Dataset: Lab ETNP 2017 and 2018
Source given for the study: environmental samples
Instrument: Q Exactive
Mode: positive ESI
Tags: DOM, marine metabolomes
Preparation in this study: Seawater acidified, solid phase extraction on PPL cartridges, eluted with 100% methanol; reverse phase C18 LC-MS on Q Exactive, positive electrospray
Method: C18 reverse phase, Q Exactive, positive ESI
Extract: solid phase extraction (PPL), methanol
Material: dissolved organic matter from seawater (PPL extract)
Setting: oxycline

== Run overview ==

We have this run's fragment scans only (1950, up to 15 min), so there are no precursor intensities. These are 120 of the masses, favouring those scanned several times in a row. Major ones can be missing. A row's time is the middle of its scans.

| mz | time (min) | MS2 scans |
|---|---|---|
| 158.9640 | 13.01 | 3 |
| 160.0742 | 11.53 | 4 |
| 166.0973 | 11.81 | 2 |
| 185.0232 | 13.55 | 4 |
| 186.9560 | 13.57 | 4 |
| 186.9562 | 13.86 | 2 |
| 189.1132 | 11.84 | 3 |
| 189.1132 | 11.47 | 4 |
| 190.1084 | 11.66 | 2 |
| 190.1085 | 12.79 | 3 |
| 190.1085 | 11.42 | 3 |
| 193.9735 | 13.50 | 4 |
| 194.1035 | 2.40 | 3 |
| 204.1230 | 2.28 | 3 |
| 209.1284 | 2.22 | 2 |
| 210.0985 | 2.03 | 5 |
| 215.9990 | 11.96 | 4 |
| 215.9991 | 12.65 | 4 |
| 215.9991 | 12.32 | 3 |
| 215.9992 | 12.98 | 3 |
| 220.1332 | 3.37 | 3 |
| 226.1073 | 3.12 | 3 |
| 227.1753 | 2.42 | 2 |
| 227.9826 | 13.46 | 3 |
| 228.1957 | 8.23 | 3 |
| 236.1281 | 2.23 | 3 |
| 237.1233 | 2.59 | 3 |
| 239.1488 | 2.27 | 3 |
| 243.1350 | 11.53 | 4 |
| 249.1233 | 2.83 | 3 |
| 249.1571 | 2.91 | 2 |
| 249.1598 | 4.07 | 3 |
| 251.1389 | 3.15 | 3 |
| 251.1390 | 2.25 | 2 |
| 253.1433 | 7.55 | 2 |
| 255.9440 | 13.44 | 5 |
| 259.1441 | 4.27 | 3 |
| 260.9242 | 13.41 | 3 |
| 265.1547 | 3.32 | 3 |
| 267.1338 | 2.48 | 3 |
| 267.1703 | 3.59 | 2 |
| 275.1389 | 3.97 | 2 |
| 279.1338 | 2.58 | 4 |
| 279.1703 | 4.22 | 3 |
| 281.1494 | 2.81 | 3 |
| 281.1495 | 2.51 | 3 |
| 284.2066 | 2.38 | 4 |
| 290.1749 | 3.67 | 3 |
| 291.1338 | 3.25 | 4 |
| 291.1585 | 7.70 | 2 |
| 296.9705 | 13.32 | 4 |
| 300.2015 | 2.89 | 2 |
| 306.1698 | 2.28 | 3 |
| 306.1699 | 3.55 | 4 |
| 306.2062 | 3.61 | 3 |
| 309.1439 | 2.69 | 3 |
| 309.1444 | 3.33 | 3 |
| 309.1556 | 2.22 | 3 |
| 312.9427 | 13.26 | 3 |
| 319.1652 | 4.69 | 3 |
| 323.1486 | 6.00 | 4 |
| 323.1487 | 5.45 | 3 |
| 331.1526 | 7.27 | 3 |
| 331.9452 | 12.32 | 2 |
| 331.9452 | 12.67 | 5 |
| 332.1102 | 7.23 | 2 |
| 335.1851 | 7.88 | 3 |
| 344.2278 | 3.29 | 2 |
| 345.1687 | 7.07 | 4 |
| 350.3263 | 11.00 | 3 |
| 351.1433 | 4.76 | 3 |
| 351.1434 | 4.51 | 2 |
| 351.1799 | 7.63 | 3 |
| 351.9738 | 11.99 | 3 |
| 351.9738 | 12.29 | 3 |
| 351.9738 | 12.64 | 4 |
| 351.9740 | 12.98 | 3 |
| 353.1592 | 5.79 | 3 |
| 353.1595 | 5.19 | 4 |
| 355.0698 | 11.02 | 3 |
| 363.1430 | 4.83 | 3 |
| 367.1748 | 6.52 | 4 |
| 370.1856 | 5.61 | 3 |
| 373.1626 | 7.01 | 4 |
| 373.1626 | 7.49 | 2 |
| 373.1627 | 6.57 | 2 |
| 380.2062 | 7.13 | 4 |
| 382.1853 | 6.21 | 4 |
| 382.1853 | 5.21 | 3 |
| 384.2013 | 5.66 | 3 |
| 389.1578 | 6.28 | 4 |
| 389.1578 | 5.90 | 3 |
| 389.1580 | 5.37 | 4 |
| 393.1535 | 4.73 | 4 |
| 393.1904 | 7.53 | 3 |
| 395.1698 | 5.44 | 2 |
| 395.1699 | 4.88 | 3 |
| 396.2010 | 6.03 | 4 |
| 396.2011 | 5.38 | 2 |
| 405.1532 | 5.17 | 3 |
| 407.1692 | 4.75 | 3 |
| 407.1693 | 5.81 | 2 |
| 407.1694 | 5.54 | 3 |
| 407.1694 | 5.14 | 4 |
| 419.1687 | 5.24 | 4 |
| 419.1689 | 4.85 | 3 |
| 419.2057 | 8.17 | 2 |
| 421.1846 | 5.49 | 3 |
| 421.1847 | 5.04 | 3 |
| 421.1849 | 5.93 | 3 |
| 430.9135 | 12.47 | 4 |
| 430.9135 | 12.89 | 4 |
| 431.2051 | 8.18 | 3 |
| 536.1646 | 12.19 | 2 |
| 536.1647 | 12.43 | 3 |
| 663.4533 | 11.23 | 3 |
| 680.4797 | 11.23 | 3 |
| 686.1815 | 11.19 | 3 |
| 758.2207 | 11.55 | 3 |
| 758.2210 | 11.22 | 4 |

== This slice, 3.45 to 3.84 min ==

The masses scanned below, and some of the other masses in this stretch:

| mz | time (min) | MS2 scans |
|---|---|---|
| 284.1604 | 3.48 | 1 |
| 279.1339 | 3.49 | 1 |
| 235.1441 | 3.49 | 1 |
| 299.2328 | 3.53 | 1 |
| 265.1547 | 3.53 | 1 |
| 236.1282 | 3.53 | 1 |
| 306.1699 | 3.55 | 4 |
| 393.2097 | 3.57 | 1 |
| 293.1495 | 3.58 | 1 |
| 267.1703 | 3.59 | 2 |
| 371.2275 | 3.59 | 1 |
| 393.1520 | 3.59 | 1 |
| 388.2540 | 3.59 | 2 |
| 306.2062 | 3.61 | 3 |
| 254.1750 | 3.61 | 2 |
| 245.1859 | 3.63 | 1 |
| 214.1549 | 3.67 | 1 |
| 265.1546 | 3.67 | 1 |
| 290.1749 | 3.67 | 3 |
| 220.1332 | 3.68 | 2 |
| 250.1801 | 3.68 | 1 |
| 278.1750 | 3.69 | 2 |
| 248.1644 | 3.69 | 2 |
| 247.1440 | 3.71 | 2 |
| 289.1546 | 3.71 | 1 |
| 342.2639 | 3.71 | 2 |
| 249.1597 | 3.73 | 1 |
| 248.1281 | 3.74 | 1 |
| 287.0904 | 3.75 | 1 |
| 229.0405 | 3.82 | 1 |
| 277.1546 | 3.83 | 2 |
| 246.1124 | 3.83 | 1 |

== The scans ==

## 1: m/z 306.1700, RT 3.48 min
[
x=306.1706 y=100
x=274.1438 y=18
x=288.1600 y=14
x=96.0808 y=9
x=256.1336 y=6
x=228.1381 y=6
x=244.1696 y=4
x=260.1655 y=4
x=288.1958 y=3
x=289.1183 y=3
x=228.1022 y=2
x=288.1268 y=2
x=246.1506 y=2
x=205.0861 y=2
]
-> C17H24NO4+; most likely C17H23NO4 as [M+H]+. No structure assigned.
Peaks:
- 96.0808: C6H10N+
- 205.0861: C12H13O3+
- 228.1022: C14H14NO2+
- 228.1381: C15H18NO+ (loss of C2H6O3)
- 244.1696: C16H22NO+ (loss of CH2O3)
- 256.1336: C16H18NO2+
- 260.1655: C16H22NO2+ (loss of CH2O2)
- 274.1438: C16H20NO3+ (loss of CH4O)
- 288.1600: C17H22NO3+ (loss of H2O)
- 306.1706: C17H24NO4+ (precursor)

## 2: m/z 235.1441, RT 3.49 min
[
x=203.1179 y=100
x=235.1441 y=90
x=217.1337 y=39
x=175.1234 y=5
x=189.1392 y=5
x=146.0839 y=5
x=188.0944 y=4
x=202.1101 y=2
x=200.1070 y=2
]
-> C13H19N2O2+; most likely C13H18N2O2 as [M+H]+. No structure assigned.
Peaks:
- 175.1234: C11H15N2+ (loss of C2H4O2)
- 189.1392: C12H17N2+ (loss of CH2O2)
- 203.1179: C12H15N2O+ (loss of CH4O)
- 217.1337: C13H17N2O+ (loss of H2O)
- 235.1441: C13H19N2O2+ (precursor)

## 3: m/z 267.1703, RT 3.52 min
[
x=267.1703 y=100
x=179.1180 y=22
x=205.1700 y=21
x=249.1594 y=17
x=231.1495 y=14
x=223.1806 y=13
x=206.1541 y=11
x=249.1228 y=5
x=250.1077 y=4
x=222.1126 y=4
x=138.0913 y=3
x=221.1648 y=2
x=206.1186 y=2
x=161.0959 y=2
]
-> Composition C14H23N2O3+; not identified further.
Peaks:
- 138.0913: C8H12NO+
- 161.0959: C11H13O+
- 179.1180: C10H15N2O+ (loss of C4H8O2)
- 205.1700: C13H21N2+ (loss of CH2O3)
- 206.1541: C13H20NO+ (loss of CH3NO2)
- 221.1648: C13H21N2O+ (loss of CH2O2)
- 222.1126: C12H16NO3+ (loss of C2H7N)
- 223.1806: C13H23N2O+ (loss of CO2)
- 231.1495: C14H19N2O+ (loss of 2 H2O)
- 249.1594: C14H21N2O2+ (loss of H2O)
- 267.1703: C14H23N2O3+ (precursor)

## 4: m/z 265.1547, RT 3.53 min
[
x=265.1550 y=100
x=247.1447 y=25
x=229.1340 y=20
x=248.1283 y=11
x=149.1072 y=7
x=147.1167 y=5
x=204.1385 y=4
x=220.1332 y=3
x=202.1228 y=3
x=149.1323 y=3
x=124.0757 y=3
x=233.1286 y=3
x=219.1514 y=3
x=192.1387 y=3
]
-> Composition C14H21N2O3+; not identified further.
Peaks:
- 124.0757: C7H10NO+
- 147.1167: C11H15+
- 149.1072: C9H13N2+
- 149.1323: C11H17+
- 192.1387: C12H18NO+ (loss of C2H3NO2)
- 202.1228: C13H16NO+ (loss of CH5NO2)
- 204.1385: C13H18NO+ (loss of CH3NO2)
- 220.1332: C13H18NO2+ (loss of CH3NO)
- 229.1340: C14H17N2O+ (loss of 2 H2O)
- 233.1286: C13H17N2O2+ (loss of CH4O)
- 247.1447: C14H19N2O2+ (loss of H2O)
- 248.1283: C14H18NO3+ (loss of NH3)
- 265.1550: C14H21N2O3+ (precursor)

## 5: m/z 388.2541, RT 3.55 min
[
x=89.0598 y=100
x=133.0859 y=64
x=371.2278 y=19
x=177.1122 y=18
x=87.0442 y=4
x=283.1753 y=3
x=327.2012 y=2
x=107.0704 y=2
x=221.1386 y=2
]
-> [M+NH4]+ of C16H34O9: Octaethylene glycol, OCCOCCOCCOCCOCCOCCOCCOCCO. Class: Organooxygen compounds.
Chance of each structure for C16H34O9 [M+NH4]+:
- Octaethylene glycol, OCCOCCOCCOCCOCCOCCOCCOCCO, p=91%
- something else, p=9%
Peaks:
- 89.0598: C4H9O2+
- 133.0859: C6H13O3+
- 177.1122: C8H17O4+
- 371.2278: C16H35O9+ (loss of NH3)

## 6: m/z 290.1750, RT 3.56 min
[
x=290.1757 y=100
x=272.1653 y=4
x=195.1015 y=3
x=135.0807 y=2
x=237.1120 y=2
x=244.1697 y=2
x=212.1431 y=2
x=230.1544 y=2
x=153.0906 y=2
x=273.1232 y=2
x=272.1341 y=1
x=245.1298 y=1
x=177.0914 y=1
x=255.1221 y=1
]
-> Composition C17H24NO3+; not identified further.
Peaks:
- 135.0807: C9H11O+
- 153.0906: C9H13O2+
- 177.0914: C11H13O2+
- 195.1015: C11H15O3+ (loss of C6H9N)
- 212.1431: C15H18N+ (loss of C2H6O3)
- 230.1544: C15H20NO+ (loss of C2H4O2)
- 244.1697: C16H22NO+ (loss of CH2O2)
- 272.1653: C17H22NO2+ (loss of H2O)
- 290.1757: C17H24NO3+ (precursor)

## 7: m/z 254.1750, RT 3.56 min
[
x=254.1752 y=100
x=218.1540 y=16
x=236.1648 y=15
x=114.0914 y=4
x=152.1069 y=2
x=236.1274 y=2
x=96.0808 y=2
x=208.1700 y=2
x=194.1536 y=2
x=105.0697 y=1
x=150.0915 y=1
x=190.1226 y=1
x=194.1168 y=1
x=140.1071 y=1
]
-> C14H24NO3+; most likely C14H23NO3 as [M+H]+. No structure assigned.
Peaks:
- 96.0808: C6H10N+
- 105.0697: C8H9+
- 114.0914: C6H12NO+
- 140.1071: C8H14NO+
- 150.0915: C9H12NO+
- 152.1069: C9H14NO+
- 190.1226: C12H16NO+
- 194.1168: C11H16NO2+ (loss of C3H8O)
- 194.1536: C12H20NO+ (loss of C2H4O2)
- 208.1700: C13H22NO+ (loss of CH2O2)
- 218.1540: C14H20NO+ (loss of 2 H2O)
- 236.1648: C14H22NO2+ (loss of H2O)
- 254.1752: C14H24NO3+ (precursor)

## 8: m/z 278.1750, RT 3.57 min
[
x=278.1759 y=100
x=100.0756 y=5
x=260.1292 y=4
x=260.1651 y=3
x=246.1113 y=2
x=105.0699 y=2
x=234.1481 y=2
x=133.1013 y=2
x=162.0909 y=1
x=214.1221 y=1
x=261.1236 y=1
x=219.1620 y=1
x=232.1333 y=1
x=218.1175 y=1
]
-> Composition C16H24NO3+; not identified further.
Peaks:
- 100.0756: C5H10NO+
- 105.0699: C8H9+
- 133.1013: C10H13+
- 162.0909: C10H12NO+
- 214.1221: C14H16NO+
- 218.1175: C13H16NO2+ (loss of C3H8O)
- 219.1620: C14H21NO+•
- 232.1333: C14H18NO2+ (loss of C2H6O)
- 234.1481: C14H20NO2+ (loss of C2H4O)
- 260.1651: C16H22NO2+ (loss of H2O)
- 278.1759: C16H24NO3+ (precursor)

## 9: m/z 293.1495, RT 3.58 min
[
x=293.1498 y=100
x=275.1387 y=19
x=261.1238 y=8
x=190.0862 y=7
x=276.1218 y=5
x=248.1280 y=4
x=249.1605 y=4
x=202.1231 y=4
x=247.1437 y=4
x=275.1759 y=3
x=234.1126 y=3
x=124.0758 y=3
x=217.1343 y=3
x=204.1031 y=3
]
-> Composition C15H21N2O4+; not identified further.
Chance of each structure for C15H20N2O4 [M+H]+:
- Epiderstatin, CC1CC(C)C(O)=NC1=CC(=O)CC1CC(=O)N=C(O)C1, p=19%
- Bripiodionen, CC(C)C1OC(=C2C(=O)C(CC(N)=O)N=C2O)C=CC1C, p=12%
- something else, p=69%
Peaks:
- 124.0758: C7H10NO+
- 190.0862: C11H12NO2+
- 202.1231: C13H16NO+ (loss of C2H5NO3)
- 217.1343: C13H17N2O+ (loss of C2H4O3)
- 234.1126: C13H16NO3+ (loss of C2H5NO)
- 247.1437: C14H19N2O2+ (loss of CH2O2)
- 248.1280: C14H18NO3+ (loss of CH3NO)
- 249.1605: C14H21N2O2+ (loss of CO2)
- 261.1238: C14H17N2O3+ (loss of CH4O)
- 275.1387: C15H19N2O3+ (loss of H2O)
- 293.1498: C15H21N2O4+ (precursor)

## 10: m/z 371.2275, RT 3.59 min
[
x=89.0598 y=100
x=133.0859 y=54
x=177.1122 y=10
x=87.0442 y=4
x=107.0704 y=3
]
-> Comes out with scan 5, and together they fit one molecule, C16H34O9, as [M+NH4]+ there and [M+H]+ here. The ion is then C16H35O9+.
Peaks:
- 87.0442: C4H7O2+
- 89.0598: C4H9O2+
- 133.0859: C6H13O3+
- 177.1122: C8H17O4+

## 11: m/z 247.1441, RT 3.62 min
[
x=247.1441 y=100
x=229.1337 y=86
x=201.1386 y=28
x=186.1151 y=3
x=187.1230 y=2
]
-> Composition C14H19N2O2+; not identified further.
Peaks:
- 201.1386: C13H17N2+ (loss of CH2O2)
- 229.1337: C14H17N2O+ (loss of H2O)
- 247.1441: C14H19N2O2+ (precursor)

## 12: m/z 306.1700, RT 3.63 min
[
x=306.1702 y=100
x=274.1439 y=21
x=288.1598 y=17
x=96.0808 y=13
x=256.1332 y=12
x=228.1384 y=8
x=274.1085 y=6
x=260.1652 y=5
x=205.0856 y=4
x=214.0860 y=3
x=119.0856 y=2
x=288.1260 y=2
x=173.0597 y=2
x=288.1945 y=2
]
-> C17H24NO4+; most likely C17H23NO4 as [M+H]+. No structure assigned.
Peaks:
- 96.0808: C6H10N+
- 119.0856: C9H11+
- 173.0597: C11H9O2+
- 205.0856: C12H13O3+
- 228.1384: C15H18NO+ (loss of C2H6O3)
- 256.1332: C16H18NO2+
- 260.1652: C16H22NO2+ (loss of CH2O2)
- 274.1439: C16H20NO3+ (loss of CH4O)
- 288.1598: C17H22NO3+ (loss of H2O)
- 306.1702: C17H24NO4+ (precursor)

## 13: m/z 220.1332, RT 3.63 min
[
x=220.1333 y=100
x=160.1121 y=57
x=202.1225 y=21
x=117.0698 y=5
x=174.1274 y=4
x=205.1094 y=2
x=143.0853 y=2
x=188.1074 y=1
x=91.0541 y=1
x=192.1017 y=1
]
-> Composition C13H18NO2+; not identified further.
Chance of each structure for C13H17NO2 [M+H]+:
- methyl (2S,5R)-5-benzylpyrrolidine-2-carboxylate, COC(=O)C1CCC(Cc2ccccc2)N1, p=30%
- methyl 6-phenylpiperidine-2-carboxylate, COC(=O)C1CCCC(c2ccccc2)N1, p=3%
- something else, p=67%
Peaks:
- 117.0698: C9H9+
- 160.1121: C11H14N+ (loss of C2H4O2)
- 174.1274: C12H16N+ (loss of CH2O2)
- 202.1225: C13H16NO+ (loss of H2O)
- 220.1333: C13H18NO2+ (precursor)

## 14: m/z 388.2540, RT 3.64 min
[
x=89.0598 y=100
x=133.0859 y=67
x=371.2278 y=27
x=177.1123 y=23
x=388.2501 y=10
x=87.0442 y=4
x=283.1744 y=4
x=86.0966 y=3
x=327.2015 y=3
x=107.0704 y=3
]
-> [M+NH4]+ of C16H34O9: Octaethylene glycol, OCCOCCOCCOCCOCCOCCOCCOCCO. Class: Organooxygen compounds.
Chance of each structure for C16H34O9 [M+NH4]+:
- Octaethylene glycol, OCCOCCOCCOCCOCCOCCOCCOCCO, p=90%
- something else, p=10%
Peaks:
- 87.0442: C4H7O2+
- 89.0598: C4H9O2+
- 133.0859: C6H13O3+
- 177.1123: C8H17O4+
- 371.2278: C16H35O9+ (loss of NH3)
- 388.2501: C16H38NO9+ (precursor)

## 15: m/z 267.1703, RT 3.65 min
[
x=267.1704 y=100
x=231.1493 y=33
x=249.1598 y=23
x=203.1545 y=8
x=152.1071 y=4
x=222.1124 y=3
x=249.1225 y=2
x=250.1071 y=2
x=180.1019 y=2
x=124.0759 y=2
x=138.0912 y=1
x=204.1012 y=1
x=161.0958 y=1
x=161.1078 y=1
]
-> Composition C14H23N2O3+; not identified further.
Peaks:
- 124.0759: C7H10NO+
- 152.1071: C9H14NO+
- 180.1019: C10H14NO2+ (loss of C4H9NO)
- 203.1545: C13H19N2+ (loss of CH2O2 + H2O)
- 222.1124: C12H16NO3+ (loss of C2H7N)
- 231.1493: C14H19N2O+ (loss of 2 H2O)
- 249.1598: C14H21N2O2+ (loss of H2O)
- 267.1704: C14H23N2O3+ (precursor)

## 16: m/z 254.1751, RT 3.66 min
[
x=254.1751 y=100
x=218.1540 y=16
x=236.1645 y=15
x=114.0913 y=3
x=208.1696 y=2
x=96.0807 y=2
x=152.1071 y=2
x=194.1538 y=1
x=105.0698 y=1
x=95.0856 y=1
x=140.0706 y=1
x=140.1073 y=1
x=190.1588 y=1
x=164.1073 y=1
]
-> C14H24NO3+; most likely C14H23NO3 as [M+H]+. No structure assigned.
Peaks:
- 95.0856: C7H11+
- 96.0807: C6H10N+
- 105.0698: C8H9+
- 114.0913: C6H12NO+
- 140.0706: C7H10NO2+
- 140.1073: C8H14NO+
- 152.1071: C9H14NO+
- 164.1073: C10H14NO+ (loss of C4H10O2)
- 190.1588: C13H20N+ (loss of CH2O2 + H2O)
- 194.1538: C12H20NO+ (loss of C2H4O2)
- 208.1696: C13H22NO+ (loss of CH2O2)
- 218.1540: C14H20NO+ (loss of 2 H2O)
- 236.1645: C14H22NO2+ (loss of H2O)
- 254.1751: C14H24NO3+ (precursor)

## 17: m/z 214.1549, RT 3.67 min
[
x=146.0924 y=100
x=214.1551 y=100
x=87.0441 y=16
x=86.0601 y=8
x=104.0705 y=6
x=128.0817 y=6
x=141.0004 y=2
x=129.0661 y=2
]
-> C10H20N3O2+; most likely C10H19N3O2 as [M+H]+. No structure assigned.
Chance of each structure for C10H19N3O2 [M+H]+:
- CC(C)=CCNC(N)=NCCCC(=O)O, p=21%
- N-(3-carboxypropyl)-N-(3-methyl-2-butenyl) guanidine, CC(C)=CCN(CCCC(=O)O)C(=N)N, p=10%
- CC(C)=CCOC(=O)CCCN=C(N)N (in silico), p=6%
- something else, p=63%
Peaks:
- 86.0601: C4H8NO+
- 87.0441: C4H7O2+
- 104.0705: C4H10NO2+
- 128.0817: C5H10N3O+ (loss of C5H10O)
- 146.0924: C5H12N3O2+ (loss of C5H8)
- 214.1551: C10H20N3O2+ (precursor)

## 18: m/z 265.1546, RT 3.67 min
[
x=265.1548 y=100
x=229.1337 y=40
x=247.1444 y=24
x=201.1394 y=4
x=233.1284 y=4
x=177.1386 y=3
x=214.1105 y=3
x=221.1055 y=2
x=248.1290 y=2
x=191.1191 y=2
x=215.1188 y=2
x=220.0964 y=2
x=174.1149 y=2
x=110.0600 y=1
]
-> Composition C14H21N2O3+; not identified further.
Peaks:
- 177.1386: C11H17N2+ (loss of C3H4O3)
- 201.1394: C13H17N2+ (loss of CH2O2 + H2O)
- 215.1188: C13H15N2O+
- 220.0964: C12H14NO3+ (loss of C2H7N)
- 229.1337: C14H17N2O+ (loss of 2 H2O)
- 233.1284: C13H17N2O2+ (loss of CH4O)
- 247.1444: C14H19N2O2+ (loss of H2O)
- 248.1290: C14H18NO3+ (loss of NH3)
- 265.1548: C14H21N2O3+ (precursor)

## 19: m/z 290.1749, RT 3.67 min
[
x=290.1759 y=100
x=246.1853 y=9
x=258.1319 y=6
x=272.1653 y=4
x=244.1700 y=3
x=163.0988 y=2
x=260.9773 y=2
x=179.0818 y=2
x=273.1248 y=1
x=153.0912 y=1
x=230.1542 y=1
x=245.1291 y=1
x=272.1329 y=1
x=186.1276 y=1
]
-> Composition C17H24NO3+; not identified further.
Peaks:
- 153.0912: C9H13O2+
- 163.0988: C10H13NO+•
- 186.1276: C13H16N+
- 230.1542: C15H20NO+ (loss of C2H4O2)
- 244.1700: C16H22NO+ (loss of CH2O2)
- 246.1853: C16H24NO+ (loss of CO2)
- 272.1653: C17H22NO2+ (loss of H2O)
- 290.1759: C17H24NO3+ (precursor)

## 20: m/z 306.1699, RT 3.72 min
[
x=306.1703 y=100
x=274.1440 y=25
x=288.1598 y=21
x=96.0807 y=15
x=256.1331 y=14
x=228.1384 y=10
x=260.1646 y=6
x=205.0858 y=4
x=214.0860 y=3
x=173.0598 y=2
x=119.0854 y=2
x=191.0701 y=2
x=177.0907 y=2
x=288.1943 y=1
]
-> C17H24NO4+; most likely C17H23NO4 as [M+H]+. No structure assigned.
Peaks:
- 96.0807: C6H10N+
- 119.0854: C9H11+
- 173.0598: C11H9O2+
- 177.0907: C11H13O2+
- 191.0701: C11H11O3+
- 205.0858: C12H13O3+
- 228.1384: C15H18NO+ (loss of C2H6O3)
- 256.1331: C16H18NO2+
- 260.1646: C16H22NO2+ (loss of CH2O2)
- 274.1440: C16H20NO3+ (loss of CH4O)
- 288.1598: C17H22NO3+ (loss of H2O)
- 306.1703: C17H24NO4+ (precursor)

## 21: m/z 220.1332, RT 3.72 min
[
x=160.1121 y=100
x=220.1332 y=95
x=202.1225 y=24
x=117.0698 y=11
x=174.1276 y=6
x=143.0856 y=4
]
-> Composition C13H18NO2+; not identified further.
Chance of each structure for C13H17NO2 [M+H]+:
- methyl (2S,5R)-5-benzylpyrrolidine-2-carboxylate, COC(=O)C1CCC(Cc2ccccc2)N1, p=30%
- methyl 6-phenylpiperidine-2-carboxylate, COC(=O)C1CCCC(c2ccccc2)N1, p=3%
- something else, p=67%
Peaks:
- 117.0698: C9H9+
- 160.1121: C11H14N+ (loss of C2H4O2)
- 174.1276: C12H16N+ (loss of CH2O2)
- 202.1225: C13H16NO+ (loss of H2O)
- 220.1332: C13H18NO2+ (precursor)

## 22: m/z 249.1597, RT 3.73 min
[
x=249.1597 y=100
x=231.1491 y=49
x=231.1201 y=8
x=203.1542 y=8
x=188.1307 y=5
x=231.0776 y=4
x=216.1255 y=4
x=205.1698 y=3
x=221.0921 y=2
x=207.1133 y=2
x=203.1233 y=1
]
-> C14H21N2O2+; most likely C14H20N2O2 as [M+H]+. No structure assigned.
Peaks:
- 203.1542: C13H19N2+ (loss of CH2O2)
- 205.1698: C13H21N2+ (loss of CO2)
- 231.1491: C14H19N2O+ (loss of H2O)
- 249.1597: C14H21N2O2+ (precursor)

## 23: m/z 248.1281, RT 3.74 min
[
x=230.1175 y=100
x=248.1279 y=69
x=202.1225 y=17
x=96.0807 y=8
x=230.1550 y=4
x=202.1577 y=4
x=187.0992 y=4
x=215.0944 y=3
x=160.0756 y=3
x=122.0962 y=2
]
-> C14H18NO3+; most likely C14H17NO3 as [M+H]+. No structure assigned.
Peaks:
- 96.0807: C6H10N+
- 202.1225: C13H16NO+ (loss of CH2O2)
- 230.1175: C14H16NO2+ (loss of H2O)
- 248.1279: C14H18NO3+ (precursor)

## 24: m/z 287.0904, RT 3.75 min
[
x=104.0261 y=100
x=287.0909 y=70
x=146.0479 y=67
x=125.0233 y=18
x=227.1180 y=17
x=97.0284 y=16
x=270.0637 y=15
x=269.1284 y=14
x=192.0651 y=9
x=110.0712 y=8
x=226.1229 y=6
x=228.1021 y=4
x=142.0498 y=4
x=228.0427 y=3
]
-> Neutral losses: NH3 to 270.0637. Low-mass fragments fit 125.0233 C6H5O3+, 110.0712 C5H8N3+, 97.0284 C5H5O2+. Candidate ion formulas, none certain: C11H16ClN4O3+ 0.31; C12H16KN4O2+ 0.10.

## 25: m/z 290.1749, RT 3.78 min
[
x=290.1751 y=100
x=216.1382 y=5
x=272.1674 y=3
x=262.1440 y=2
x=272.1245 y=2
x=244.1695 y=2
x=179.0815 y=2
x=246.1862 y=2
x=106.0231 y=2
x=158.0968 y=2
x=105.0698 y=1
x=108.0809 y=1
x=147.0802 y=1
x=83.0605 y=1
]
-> Composition C17H24NO3+; not identified further.
Peaks:
- 105.0698: C8H9+
- 108.0809: C7H10N+
- 147.0802: C10H11O+
- 158.0968: C11H12N+
- 216.1382: C14H18NO+ (loss of C3H6O2)
- 244.1695: C16H22NO+ (loss of CH2O2)
- 246.1862: C16H24NO+ (loss of CO2)
- 262.1440: C15H20NO3+ (loss of C2H4)
- 290.1751: C17H24NO3+ (precursor)

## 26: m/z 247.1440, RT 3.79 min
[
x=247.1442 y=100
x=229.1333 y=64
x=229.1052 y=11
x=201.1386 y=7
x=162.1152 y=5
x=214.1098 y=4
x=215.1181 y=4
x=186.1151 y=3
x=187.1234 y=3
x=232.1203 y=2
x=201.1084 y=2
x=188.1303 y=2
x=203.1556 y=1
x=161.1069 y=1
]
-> Composition C14H19N2O2+; not identified further.
Peaks:
- 187.1234: C12H15N2+ (loss of C2H4O2)
- 201.1386: C13H17N2+ (loss of CH2O2)
- 215.1181: C13H15N2O+ (loss of CH4O)
- 229.1333: C14H17N2O+ (loss of H2O)
- 247.1442: C14H19N2O2+ (precursor)

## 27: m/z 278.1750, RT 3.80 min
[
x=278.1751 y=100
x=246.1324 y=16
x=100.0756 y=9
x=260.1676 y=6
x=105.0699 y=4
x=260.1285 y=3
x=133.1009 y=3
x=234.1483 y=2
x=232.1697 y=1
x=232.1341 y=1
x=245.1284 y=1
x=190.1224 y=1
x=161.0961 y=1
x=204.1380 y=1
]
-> Best ion formula, uncertain: C16H24NO3+.

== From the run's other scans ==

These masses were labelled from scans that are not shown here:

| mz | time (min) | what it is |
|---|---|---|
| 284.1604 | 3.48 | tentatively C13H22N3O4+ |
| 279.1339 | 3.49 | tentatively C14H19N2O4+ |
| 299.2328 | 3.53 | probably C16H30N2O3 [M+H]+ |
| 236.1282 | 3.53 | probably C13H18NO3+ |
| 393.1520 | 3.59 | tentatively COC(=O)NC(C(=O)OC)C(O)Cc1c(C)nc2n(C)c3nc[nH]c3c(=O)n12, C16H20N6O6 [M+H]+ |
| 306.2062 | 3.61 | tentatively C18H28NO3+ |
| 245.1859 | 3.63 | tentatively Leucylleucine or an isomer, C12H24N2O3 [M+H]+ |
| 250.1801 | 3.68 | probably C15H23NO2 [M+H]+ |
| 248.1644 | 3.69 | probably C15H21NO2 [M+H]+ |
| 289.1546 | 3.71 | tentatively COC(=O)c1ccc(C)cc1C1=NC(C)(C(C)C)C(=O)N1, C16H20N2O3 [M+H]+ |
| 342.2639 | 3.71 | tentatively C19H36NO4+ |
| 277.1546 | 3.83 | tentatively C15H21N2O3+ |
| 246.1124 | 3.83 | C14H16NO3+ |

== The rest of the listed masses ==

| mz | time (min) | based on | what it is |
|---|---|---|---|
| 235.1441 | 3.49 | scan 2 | probably C13H18N2O2 [M+H]+ |
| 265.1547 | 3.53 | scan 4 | C14H21N2O3+ |
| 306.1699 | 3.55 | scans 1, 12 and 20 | probably C17H23NO4 [M+H]+ |
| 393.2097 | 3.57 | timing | probably [M+Na]+ of the molecule that gives 388.2540 (Octaethylene glycol), usually a lab contaminant |
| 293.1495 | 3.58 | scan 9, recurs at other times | C15H21N2O4+ (perhaps background, or a peak's tail) |
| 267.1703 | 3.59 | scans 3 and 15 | C14H23N2O3+ |
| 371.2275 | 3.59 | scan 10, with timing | probably [M+H]+ of the molecule that gives 388.2540 (Octaethylene glycol), usually a lab contaminant |
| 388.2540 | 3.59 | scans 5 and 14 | Octaethylene glycol, C16H34O9 [M+NH4]+, usually a lab contaminant |
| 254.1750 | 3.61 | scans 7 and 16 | probably C14H23NO3 [M+H]+ |
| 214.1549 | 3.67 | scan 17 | probably C10H19N3O2 [M+H]+ |
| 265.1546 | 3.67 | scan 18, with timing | probably [M+NH4]+ of the molecule that gives 248.1281 (C14H17NO3) |
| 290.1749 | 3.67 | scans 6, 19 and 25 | C17H24NO3+ |
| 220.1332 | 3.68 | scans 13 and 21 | C13H18NO2+ |
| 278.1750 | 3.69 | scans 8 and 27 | C16H24NO3+ |
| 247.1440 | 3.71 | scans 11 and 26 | C14H19N2O2+ |
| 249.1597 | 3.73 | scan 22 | probably C14H20N2O2 [M+H]+ |
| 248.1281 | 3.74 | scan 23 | probably C14H17NO3 [M+H]+ |
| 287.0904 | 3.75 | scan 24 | unassigned |
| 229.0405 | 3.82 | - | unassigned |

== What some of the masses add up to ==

- At 3.59 min, 3 masses probably come from one molecule, Octaethylene glycol (C16H34O9), usually a lab contaminant: 388.2540 [M+NH4]+, 371.2275 [M+H]+ and 393.2097 [M+Na]+.
- At 3.74 min, 2 masses probably come from one molecule, C14H17NO3: 248.1281 [M+H]+ and 265.1546 [M+NH4]+.